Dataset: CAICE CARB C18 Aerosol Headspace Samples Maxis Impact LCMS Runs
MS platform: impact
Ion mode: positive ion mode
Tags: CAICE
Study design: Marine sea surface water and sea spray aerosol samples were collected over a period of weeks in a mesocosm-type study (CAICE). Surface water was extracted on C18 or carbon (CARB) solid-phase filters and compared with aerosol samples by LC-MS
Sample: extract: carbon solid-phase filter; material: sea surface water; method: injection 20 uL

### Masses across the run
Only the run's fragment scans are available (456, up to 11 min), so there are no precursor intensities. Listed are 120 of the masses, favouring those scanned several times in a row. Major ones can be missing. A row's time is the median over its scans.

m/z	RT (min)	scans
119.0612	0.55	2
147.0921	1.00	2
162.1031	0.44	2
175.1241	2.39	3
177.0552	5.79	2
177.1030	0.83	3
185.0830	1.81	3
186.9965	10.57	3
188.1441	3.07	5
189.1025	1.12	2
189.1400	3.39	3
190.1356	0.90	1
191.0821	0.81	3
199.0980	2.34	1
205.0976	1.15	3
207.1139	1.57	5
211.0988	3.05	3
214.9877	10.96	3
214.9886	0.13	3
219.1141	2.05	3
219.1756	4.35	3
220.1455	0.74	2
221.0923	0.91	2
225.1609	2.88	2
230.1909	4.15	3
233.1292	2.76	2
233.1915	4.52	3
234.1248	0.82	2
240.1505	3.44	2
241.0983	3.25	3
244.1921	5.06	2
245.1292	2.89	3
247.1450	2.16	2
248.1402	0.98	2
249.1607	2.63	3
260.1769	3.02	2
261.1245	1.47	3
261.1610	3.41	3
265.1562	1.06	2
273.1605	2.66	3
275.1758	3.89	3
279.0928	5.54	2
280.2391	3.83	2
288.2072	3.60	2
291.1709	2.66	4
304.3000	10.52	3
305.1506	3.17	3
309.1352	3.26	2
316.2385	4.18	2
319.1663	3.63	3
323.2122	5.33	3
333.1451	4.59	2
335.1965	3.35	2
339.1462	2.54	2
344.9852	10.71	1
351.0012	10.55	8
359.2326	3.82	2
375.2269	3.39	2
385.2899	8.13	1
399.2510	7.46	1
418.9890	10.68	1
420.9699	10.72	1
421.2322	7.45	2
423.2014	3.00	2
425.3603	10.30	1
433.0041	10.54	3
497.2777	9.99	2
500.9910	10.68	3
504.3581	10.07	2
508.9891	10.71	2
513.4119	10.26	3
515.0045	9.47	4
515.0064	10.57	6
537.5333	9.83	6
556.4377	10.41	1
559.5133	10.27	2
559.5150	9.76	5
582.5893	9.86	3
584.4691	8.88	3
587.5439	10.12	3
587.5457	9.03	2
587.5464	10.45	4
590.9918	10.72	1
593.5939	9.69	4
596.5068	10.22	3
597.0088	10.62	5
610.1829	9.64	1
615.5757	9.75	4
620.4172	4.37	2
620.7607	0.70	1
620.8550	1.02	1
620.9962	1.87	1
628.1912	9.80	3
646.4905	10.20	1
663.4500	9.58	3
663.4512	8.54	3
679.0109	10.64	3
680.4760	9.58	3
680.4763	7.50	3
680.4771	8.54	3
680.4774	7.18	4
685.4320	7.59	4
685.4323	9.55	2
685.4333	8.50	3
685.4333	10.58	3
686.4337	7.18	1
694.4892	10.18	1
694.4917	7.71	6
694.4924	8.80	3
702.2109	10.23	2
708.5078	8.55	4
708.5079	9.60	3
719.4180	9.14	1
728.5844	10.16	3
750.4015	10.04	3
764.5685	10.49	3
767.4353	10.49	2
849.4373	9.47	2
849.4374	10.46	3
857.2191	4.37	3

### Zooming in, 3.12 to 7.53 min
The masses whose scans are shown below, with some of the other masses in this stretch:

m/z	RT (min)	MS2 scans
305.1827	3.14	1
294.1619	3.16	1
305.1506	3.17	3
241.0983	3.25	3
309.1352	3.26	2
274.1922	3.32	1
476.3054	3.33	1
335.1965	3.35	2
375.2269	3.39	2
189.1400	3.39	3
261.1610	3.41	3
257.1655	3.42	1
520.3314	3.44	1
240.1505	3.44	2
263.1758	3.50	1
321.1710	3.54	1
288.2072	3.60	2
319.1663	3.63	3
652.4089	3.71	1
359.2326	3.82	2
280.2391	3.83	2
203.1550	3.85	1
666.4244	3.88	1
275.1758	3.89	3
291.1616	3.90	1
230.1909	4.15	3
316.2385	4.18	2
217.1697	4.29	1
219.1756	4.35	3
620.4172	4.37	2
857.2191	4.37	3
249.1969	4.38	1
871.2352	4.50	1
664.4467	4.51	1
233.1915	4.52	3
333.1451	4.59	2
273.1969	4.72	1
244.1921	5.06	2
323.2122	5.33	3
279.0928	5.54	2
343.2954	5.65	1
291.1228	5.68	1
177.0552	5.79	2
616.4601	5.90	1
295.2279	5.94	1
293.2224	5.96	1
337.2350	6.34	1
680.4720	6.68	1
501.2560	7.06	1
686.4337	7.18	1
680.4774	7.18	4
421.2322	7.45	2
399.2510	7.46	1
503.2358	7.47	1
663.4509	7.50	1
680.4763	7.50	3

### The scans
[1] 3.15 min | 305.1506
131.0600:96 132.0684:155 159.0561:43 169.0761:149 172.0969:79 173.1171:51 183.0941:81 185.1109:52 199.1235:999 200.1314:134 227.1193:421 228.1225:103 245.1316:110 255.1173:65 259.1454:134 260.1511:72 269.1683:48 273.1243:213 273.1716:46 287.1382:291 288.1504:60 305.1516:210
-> Ion C16H21N2O4+, likely [M+H]+ of C16H20N2O4; structure open.
Assigned peaks:
- 131.0600 C8H7N2+
- 159.0561 C9H7N2O+
- 169.0761 C11H9N2+
- 172.0969 C8H14NO3+
- 173.1171 C9H17O3+
- 199.1235 C13H15N2+
- 227.1193 C14H15N2O+ (C2H6O3 lost)
- 259.1454 C15H19N2O2+ (CH2O2 lost)
- 273.1243 C15H17N2O3+ (CH4O lost)
- 287.1382 C16H19N2O3+ (H2O lost)
- 305.1516 C16H21N2O4+ precursor

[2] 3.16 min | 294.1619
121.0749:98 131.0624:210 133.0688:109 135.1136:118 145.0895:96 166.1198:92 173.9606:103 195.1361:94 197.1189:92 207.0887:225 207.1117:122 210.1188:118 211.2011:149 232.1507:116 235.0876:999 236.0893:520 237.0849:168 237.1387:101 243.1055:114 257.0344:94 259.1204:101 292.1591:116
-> Precursor loses C3H9N to 235.0876.

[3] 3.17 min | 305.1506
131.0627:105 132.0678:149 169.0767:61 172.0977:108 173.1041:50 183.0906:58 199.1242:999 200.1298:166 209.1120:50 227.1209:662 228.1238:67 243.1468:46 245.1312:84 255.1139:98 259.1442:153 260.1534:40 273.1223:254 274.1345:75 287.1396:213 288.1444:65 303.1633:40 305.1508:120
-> Ion C16H21N2O4+, likely [M+H]+ of C16H20N2O4; structure open.
Assigned peaks:
- 169.0767 C11H9N2+
- 172.0977 C8H14NO3+
- 183.0906 C12H11N2+
- 199.1242 C13H15N2+
- 245.1312 C14H17N2O2+ (C2H4O2 lost)
- 255.1139 C15H15N2O2+
- 259.1442 C15H19N2O2+ (CH2O2 lost)
- 273.1223 C15H17N2O3+ (CH4O lost)
- 287.1396 C16H19N2O3+ (H2O lost)
- 305.1508 C16H21N2O4+ precursor

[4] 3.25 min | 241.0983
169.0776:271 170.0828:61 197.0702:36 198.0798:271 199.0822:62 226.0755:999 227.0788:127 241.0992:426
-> Ion C14H13N2O2+, likely [M+H]+ of C14H12N2O2; structure open.
Assigned peaks:
- 169.0776 C11H9N2+ (C3H4O2 lost)
- 241.0992 C14H13N2O2+ precursor
Chance of each structure for C14H12N2O2 [M+H]+:
- 2-(1H-benzimidazol-2-yl)-6-methoxyphenol, COc1cccc(-c2nc3ccccc3[nH]2)c1O: 0.22
- 4-(1H-benzimidazol-2-yl)-2-methoxyphenol, COc1cc(-c2nc3ccccc3[nH]2)ccc1O: 0.12
- not listed: 0.66

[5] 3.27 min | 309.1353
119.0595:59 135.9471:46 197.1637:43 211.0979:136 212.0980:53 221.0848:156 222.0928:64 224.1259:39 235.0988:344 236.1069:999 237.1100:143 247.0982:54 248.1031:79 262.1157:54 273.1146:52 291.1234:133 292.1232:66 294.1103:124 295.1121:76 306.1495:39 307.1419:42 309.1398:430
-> Reads as metal adduct ion.

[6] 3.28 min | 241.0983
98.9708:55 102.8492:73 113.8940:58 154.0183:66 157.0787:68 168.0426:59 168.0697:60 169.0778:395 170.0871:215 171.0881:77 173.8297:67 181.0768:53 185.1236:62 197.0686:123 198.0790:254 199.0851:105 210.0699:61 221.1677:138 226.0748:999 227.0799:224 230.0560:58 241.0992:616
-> Ion C14H13N2O2+, likely [M+H]+ of C14H12N2O2; structure open.
Assigned peaks:
- 168.0426 C11H6NO+ (C3H7NO lost)
- 169.0778 C11H9N2+ (C3H4O2 lost)
- 181.0768 C12H9N2+ (C2H4O2 lost)
- 241.0992 C14H13N2O2+ precursor
Chance of each structure for C14H12N2O2 [M+H]+:
- 2-(1H-benzimidazol-2-yl)-6-methoxyphenol, COc1cccc(-c2nc3ccccc3[nH]2)c1O: 0.22
- 4-(1H-benzimidazol-2-yl)-2-methoxyphenol, COc1cc(-c2nc3ccccc3[nH]2)ccc1O: 0.12
- not listed: 0.66

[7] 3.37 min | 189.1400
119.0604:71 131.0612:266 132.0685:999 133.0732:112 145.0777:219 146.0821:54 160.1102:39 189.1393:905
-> Ion C12H17N2+, likely [M+H]+ of C12H16N2; structure open.
Assigned peaks:
- 119.0604 C7H7N2+ (C5H10 lost)
- 131.0612 C8H7N2+ (C4H10 lost)
- 145.0777 C9H9N2+ (C3H8 lost)
- 189.1393 C12H17N2+ precursor
Chance of each structure for C12H16N2 [M+H]+:
- 2-pentyl-1H-benzimidazole, CCCCCc1nc2ccccc2[nH]1: 0.30
- 2-(3-methylbutyl)-1H-benzimidazole, CC(C)CCc1nc2ccccc2[nH]1: 0.06
- not listed: 0.64

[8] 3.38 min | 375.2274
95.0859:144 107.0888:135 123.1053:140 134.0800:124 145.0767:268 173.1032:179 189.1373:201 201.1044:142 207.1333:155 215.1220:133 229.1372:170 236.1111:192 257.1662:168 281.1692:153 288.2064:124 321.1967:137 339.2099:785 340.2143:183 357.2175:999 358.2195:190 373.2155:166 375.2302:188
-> Best ion formula, uncertain: C21H31N2O4+.
Assigned peaks:
- 95.0859 C7H11+
- 134.0800 C5H12NO3+
- 145.0767 C9H9N2+
- 189.1373 C12H17N2+
- 201.1044 C12H13N2O+
- 207.1333 C8H19N2O4+
- 257.1662 C16H21N2O+
- 321.1967 C21H25N2O+ (3 H2O lost)
- 339.2099 C21H27N2O2+ (2 H2O lost)
- 357.2175 C21H29N2O3+ (H2O lost)
- 375.2302 C21H31N2O4+ precursor

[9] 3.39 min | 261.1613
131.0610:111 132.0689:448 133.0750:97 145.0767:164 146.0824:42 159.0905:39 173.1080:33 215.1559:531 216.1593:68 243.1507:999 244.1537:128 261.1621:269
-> Ion C15H21N2O2+, likely [M+H]+ of C15H20N2O2; structure open.
Assigned peaks:
- 131.0610 C8H7N2+
- 145.0767 C9H9N2+
- 215.1559 C14H19N2+ (CH2O2 lost)
- 243.1507 C15H19N2O+ (H2O lost)
- 261.1621 C15H21N2O2+ precursor
Chance of each structure for C15H20N2O2 [M+H]+:
- O=C(O)CCCCCCCc1nc2ccccc2[nH]1 (in silico): 0.21
- not listed: 0.79

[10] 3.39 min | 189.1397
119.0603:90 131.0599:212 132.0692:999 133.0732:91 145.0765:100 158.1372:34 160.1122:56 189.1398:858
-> Ion C12H17N2+, likely [M+H]+ of C12H16N2; structure open.
Assigned peaks:
- 119.0603 C7H7N2+ (C5H10 lost)
- 131.0599 C8H7N2+ (C4H10 lost)
- 145.0765 C9H9N2+ (C3H8 lost)
- 160.1122 C11H14N+ (CH3N lost)
- 189.1398 C12H17N2+ precursor
Chance of each structure for C12H16N2 [M+H]+:
- 2-pentyl-1H-benzimidazole, CCCCCc1nc2ccccc2[nH]1: 0.30
- 2-(3-methylbutyl)-1H-benzimidazole, CC(C)CCc1nc2ccccc2[nH]1: 0.06
- not listed: 0.64

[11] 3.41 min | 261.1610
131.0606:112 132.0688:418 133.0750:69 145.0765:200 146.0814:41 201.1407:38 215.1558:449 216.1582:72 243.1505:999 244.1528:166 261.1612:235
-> Ion C15H21N2O2+, likely [M+H]+ of C15H20N2O2; structure open.
Assigned peaks:
- 131.0606 C8H7N2+
- 145.0765 C9H9N2+
- 215.1558 C14H19N2+ (CH2O2 lost)
- 243.1505 C15H19N2O+ (H2O lost)
- 261.1612 C15H21N2O2+ precursor
Chance of each structure for C15H20N2O2 [M+H]+:
- O=C(O)CCCCCCCc1nc2ccccc2[nH]1 (in silico): 0.21
- not listed: 0.79

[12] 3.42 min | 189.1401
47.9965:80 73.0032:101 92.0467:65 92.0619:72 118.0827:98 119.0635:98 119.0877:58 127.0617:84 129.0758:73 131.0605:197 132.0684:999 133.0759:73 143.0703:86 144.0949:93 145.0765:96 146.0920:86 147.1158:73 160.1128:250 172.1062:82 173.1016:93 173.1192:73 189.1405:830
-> Ion C12H17N2+, likely [M+H]+ of C12H16N2; structure open. This scan alone may not settle the call.
Assigned peaks:
- 131.0605 C8H7N2+ (C4H10 lost)
- 133.0759 C8H9N2+ (C4H8 lost)
- 145.0765 C9H9N2+ (C3H8 lost)
- 147.1158 C11H15+ (CH2N2 lost)
- 160.1128 C11H14N+ (CH3N lost)
- 189.1405 C12H17N2+ precursor
Chance of each structure for C12H16N2 [M+H]+:
- 2-pentyl-1H-benzimidazole, CCCCCc1nc2ccccc2[nH]1: 0.27
- 2-(3-methylbutyl)-1H-benzimidazole, CC(C)CCc1nc2ccccc2[nH]1: 0.05
- not listed: 0.68

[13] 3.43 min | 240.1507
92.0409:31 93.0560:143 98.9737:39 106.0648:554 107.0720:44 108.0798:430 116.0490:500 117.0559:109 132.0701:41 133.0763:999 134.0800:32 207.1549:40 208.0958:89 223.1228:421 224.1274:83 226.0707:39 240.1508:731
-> C15H17N3, seen as [M+H]+. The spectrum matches Ditolylguanidine, Cc1ccccc1N=C(N)Nc1ccccc1C (MSI level 2). Belongs to Benzene and substituted derivatives.
Assigned peaks:
- 106.0648 C7H8N+ (*Nc1ccccc1C)
- 108.0798 C7H10N+ (*Nc1ccccc1C)
- 116.0490 C8H6N+
- 133.0763 C8H9N2+ (*C(N)=Nc1ccccc1C)
- 223.1228 C15H15N2+ (NH3 lost)
- 240.1508 C15H18N3+ precursor

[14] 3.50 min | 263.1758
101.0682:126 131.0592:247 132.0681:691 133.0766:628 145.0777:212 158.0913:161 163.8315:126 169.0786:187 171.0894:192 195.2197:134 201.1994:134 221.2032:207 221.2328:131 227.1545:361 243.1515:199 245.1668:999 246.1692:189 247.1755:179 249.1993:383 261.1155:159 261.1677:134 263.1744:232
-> Best ion formula, uncertain: C15H23N2O2+. Some main peaks are unassigned, so the spectrum may be mixed.

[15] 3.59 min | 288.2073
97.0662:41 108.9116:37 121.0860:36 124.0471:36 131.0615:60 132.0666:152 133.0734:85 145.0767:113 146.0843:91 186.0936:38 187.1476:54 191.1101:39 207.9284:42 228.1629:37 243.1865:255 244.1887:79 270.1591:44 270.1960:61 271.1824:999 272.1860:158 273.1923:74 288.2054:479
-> Ion C17H26N3O+, likely [M+H]+ of C17H25N3O; structure open.
Assigned peaks:
- 97.0662 C6H9O+
- 131.0615 C8H7N2+
- 145.0767 C9H9N2+
- 187.1476 C14H19+
- 243.1865 C16H23N2+ (CH3NO lost)
- 270.1960 C17H24N3+ (H2O lost)
- 271.1824 C17H23N2O+ (NH3 lost)
- 288.2054 C17H26N3O+ precursor
Chance of each structure for C17H25N3O [M+H]+:
- NC(=O)CCCCCCCCCc1nc2ccccc2[nH]1 (in silico): 0.14
- not listed: 0.86

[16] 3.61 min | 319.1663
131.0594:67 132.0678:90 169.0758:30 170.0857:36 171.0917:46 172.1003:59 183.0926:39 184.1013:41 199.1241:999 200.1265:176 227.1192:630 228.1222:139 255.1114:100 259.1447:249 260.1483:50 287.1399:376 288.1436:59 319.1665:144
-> Ranked ion formulas (unconfirmed): C14H27N2O4S+, score 0.08. Precursor loses CH4O to 287.1399, C2H4O2 to 259.1447.

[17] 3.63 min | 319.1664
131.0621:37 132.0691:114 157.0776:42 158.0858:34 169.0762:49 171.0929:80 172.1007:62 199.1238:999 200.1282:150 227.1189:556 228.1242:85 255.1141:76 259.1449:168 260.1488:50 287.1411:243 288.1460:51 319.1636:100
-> Precursor loses CH4O to 287.1411, C2H4O2 to 259.1449.

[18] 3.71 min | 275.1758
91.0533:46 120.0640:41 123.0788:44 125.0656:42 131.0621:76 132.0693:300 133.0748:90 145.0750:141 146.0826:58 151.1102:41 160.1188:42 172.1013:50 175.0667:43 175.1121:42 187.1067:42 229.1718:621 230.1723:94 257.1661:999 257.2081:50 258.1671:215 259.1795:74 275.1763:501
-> [M+H]+ of C16H22N2O2; best candidate, uncertain: 9-(1H-benzimidazol-2-yl)nonanoic acid, O=C(O)CCCCCCCCc1nc2ccccc2[nH]1.
Assigned peaks:
- 91.0533 C7H7+
- 123.0788 C8H11O+
- 131.0621 C8H7N2+
- 145.0750 C9H9N2+
- 151.1102 C10H15O+
- 175.1121 C12H15O+
- 229.1718 C15H21N2+ (CH2O2 lost)
- 257.1661 C16H21N2O+ (H2O lost)
- 275.1763 C16H23N2O2+ precursor
Chance of each structure for C16H22N2O2 [M+H]+:
- 9-(1H-benzimidazol-2-yl)nonanoic acid, O=C(O)CCCCCCCCc1nc2ccccc2[nH]1: 0.68
- not listed: 0.32

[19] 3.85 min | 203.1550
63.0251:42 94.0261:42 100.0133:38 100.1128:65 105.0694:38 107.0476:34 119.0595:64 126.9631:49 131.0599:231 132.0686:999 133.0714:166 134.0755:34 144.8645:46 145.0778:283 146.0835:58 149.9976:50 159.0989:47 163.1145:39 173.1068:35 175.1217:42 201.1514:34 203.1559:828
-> Ion C13H19N2+, likely [M+H]+ of C13H18N2; structure open. Class: Benzimidazoles.
Assigned peaks:
- 100.1128 C6H14N+
- 119.0595 C7H7N2+ (C6H12 lost)
- 131.0599 C8H7N2+ (C5H12 lost)
- 145.0778 C9H9N2+ (C4H10 lost)
- 175.1217 C11H15N2+ (C2H4 lost)
Chance of each structure for C13H18N2 [M+H]+:
- 2-hexyl-1H-benzimidazole, CCCCCCc1nc2ccccc2[nH]1: 0.46
- not listed: 0.54

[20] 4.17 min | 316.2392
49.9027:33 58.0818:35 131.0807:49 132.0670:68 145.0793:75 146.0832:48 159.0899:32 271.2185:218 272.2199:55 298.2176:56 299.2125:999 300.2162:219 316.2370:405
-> Ion C19H30N3O+, likely [M+H]+ of C19H29N3O; structure open.
Assigned peaks:
- 271.2185 C18H27N2+ (CH3NO lost)
- 299.2125 C19H27N2O+ (NH3 lost)
- 316.2370 C19H30N3O+ precursor
Chance of each structure for C19H29N3O [M+H]+:
- NC(=O)CCCCCCCCCCCc1nc2ccccc2[nH]1 (in silico): 0.21
- not listed: 0.79

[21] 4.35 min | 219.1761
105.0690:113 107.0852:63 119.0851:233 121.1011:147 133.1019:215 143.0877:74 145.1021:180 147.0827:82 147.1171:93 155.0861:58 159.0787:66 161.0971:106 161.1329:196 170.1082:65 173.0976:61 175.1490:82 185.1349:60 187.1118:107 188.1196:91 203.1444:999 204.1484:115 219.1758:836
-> Ion formula C15H23O+; adduct and structure open.
Assigned peaks:
- 105.0690 C8H9+
- 107.0852 C8H11+
- 119.0851 C9H11+
- 121.1011 C9H13+ (C6H10O lost)
- 133.1019 C10H13+ (C5H10O lost)
- 145.1021 C11H13+ (C4H10O lost)
- 147.1171 C11H15+ (C4H8O lost)
- 161.0971 C11H13O+ (C4H10 lost)
- 161.1329 C12H17+ (C3H6O lost)
- 175.1490 C13H19+ (C2H4O lost)
- 203.1444 C14H19O+ (CH4 lost)
- 219.1758 C15H23O+ precursor

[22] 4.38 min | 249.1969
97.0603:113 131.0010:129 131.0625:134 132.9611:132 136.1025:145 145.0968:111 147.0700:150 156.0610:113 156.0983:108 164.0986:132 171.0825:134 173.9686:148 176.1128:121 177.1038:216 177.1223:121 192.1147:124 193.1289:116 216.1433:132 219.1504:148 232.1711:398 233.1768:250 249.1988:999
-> Ranked ion formulas (unconfirmed): C15H25N2O+, score 0.16. Precursor loses NH3 to 232.1711.

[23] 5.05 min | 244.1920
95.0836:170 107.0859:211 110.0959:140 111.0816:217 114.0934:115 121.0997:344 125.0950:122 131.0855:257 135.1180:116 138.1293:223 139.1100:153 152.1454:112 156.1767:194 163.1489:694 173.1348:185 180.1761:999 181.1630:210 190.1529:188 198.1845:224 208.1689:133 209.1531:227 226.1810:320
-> Ion C13H26NO3+, likely [M+H]+ of C13H25NO3; structure open. Class: Fatty Acyls.
Assigned peaks:
- 95.0836 C7H11+
- 107.0859 C8H11+
- 110.0959 C7H12N+
- 111.0816 C7H11O+
- 121.0997 C9H13+
- 125.0950 C8H13O+
- 131.0855 C10H11+
- 135.1180 C10H15+
- 138.1293 C9H16N+
- 139.1100 C9H15O+
- 163.1489 C12H19+
- 180.1761 C12H22N+ (CH2O2 + H2O lost)
- 198.1845 C12H24NO+ (CH2O2 lost)
- 208.1689 C13H22NO+ (2 H2O lost)
- 209.1531 C13H21O2+ (H2O + NH3 lost)
- 226.1810 C13H24NO2+ (H2O lost)
Chance of each structure for C13H25NO3 [M+H]+:
- 13-amino-13-oxotridecanoic acid, NC(=O)CCCCCCCCCCCC(=O)O (in silico): 0.18
- 12-(methylamino)-12-oxododecanoic acid, CNC(=O)CCCCCCCCCCC(=O)O: 0.03
- not listed: 0.79

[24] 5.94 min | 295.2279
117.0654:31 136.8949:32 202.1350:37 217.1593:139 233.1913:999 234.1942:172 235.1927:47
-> Ranked ion formulas (unconfirmed): C18H31O3+, score 0.20.

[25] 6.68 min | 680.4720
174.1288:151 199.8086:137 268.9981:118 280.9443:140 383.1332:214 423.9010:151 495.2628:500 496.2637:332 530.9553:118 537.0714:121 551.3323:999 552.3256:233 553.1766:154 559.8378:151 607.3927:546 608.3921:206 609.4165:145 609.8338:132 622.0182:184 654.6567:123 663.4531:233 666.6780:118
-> Best ion formula, uncertain: C42H67NO4P+.

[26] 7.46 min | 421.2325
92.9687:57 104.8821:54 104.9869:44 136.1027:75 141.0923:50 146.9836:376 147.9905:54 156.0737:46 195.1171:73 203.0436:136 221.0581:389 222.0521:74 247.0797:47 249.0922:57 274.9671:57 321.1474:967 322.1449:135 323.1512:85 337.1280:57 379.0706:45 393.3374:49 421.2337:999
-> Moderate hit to Tri(butoxyethyl)phosphate, CCCCOCCOP(=O)(OCCOCCCC)OCCOCCCC; C18H39O7P as [M+Na]+. The formula is firmer than the structure.
Assigned peaks:
- 141.0923 C8H13O2+
- 203.0436 C6H13NaO4P+
- 321.1474 C12H27NaO6P+
- 421.2337 C18H39NaO7P+ precursor

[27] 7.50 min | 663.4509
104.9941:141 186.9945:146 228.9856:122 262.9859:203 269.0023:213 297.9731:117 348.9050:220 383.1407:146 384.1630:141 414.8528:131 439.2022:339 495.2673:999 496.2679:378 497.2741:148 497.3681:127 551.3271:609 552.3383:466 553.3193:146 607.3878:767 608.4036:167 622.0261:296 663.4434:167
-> [M+H]+ of C42H63O4P; best candidate, uncertain: Tris(2,4-di-tert-butylphenyl)phosphate, CC(C)(C)c1ccc(OP(=O)(Oc2ccc(C(C)(C)C)cc2C(C)(C)C)Oc2ccc(C(C)(C)C)cc2C(C)(C)C)c(C(C)(C)C)c1. Class: Organic phosphoric acids and derivatives.
Assigned peaks:
- 383.1407 C22H24O4P+
- 439.2022 C26H32O4P+
- 495.2673 C30H40O4P+
- 551.3271 C34H48O4P+
- 607.3878 C38H56O4P+ (C4H8 lost)
Chance of each structure for C42H63O4P [M+H]+:
- Tris(2,4-di-tert-butylphenyl)phosphate, CC(C)(C)c1ccc(OP(=O)(Oc2ccc(C(C)(C)C)cc2C(C)(C)C)Oc2ccc(C(C)(C)C)cc2C(C)(C)C)c(C(C)(C)C)c1: 0.52
- tris(2,6-ditert-butylphenyl) phosphate, CC(C)(C)c1cccc(C(C)(C)C)c1OP(=O)(Oc1c(C(C)(C)C)cccc1C(C)(C)C)Oc1c(C(C)(C)C)cccc1C(C)(C)C: 0.08
- not listed: 0.40

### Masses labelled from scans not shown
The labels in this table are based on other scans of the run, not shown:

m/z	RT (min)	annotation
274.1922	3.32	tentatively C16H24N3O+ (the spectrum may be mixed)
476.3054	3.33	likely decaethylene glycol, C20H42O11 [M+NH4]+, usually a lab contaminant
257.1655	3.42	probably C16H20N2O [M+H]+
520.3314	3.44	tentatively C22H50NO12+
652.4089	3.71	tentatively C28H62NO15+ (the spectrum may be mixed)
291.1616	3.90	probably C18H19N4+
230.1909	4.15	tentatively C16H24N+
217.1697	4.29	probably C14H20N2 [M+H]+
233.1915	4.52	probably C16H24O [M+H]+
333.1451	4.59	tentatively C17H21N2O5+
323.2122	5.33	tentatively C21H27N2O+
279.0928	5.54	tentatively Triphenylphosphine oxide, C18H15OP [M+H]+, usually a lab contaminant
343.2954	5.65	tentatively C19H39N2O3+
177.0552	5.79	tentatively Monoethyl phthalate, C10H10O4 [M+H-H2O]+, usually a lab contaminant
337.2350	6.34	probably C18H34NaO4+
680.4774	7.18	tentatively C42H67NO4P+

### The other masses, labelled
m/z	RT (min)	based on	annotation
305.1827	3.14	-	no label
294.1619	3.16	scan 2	no label
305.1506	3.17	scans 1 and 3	probably C16H20N2O4 [M+H]+
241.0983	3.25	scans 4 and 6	probably C14H12N2O2 [M+H]+
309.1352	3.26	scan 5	probably a metal adduct ion
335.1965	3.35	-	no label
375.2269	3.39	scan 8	tentatively C21H31N2O4+
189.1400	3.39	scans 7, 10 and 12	probably C12H16N2 [M+H]+
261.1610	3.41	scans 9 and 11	probably C15H20N2O2 [M+H]+
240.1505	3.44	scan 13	putatively Ditolylguanidine, C15H17N3 [M+H]+, usually a lab contaminant
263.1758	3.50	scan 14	tentatively C15H23N2O2+ (the spectrum may be mixed)
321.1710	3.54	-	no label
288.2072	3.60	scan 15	probably C17H25N3O [M+H]+
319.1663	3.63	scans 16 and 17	no label
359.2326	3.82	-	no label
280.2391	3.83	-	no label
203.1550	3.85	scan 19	probably C13H18N2 [M+H]+
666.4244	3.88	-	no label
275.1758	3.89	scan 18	tentatively 9-(1H-benzimidazol-2-yl)nonanoic acid, C16H22N2O2 [M+H]+
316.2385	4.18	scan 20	probably C19H29N3O [M+H]+
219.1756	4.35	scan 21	C15H23O+
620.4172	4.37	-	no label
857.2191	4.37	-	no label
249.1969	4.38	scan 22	no label
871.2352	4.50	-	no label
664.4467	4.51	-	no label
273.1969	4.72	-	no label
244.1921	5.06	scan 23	probably C13H25NO3 [M+H]+
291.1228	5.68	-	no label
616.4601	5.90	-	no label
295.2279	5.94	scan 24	no label
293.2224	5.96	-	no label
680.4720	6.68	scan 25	tentatively C42H67NO4P+
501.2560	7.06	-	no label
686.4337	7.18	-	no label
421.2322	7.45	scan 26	tentatively Tri(butoxyethyl)phosphate or an isomer, C18H39O7P [M+Na]+, usually a lab contaminant
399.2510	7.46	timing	probably [M+H]+ of the molecule that gives 421.2322 (tentatively Tri(butoxyethyl)phosphate or an isomer), usually a lab contaminant
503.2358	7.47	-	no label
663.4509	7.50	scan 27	tentatively Tris(2,4-di-tert-butylphenyl)phosphate, C42H63O4P [M+H]+, usually a lab contaminant
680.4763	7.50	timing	probably [M+NH4]+ of the molecule that gives 663.4509 (tentatively Tris(2,4-di-tert-butylphenyl)phosphate), usually a lab contaminant

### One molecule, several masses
- At 7.45 min, 2 masses probably come from one molecule, tentatively Tri(butoxyethyl)phosphate or an isomer (C18H39O7P), usually a lab contaminant: 421.2322 [M+Na]+ and 399.2510 [M+H]+.
- At 7.50 min, 2 masses probably come from one molecule, tentatively Tris(2,4-di-tert-butylphenyl)phosphate (C42H63O4P), usually a lab contaminant: 663.4509 [M+H]+ and 680.4763 [M+NH4]+.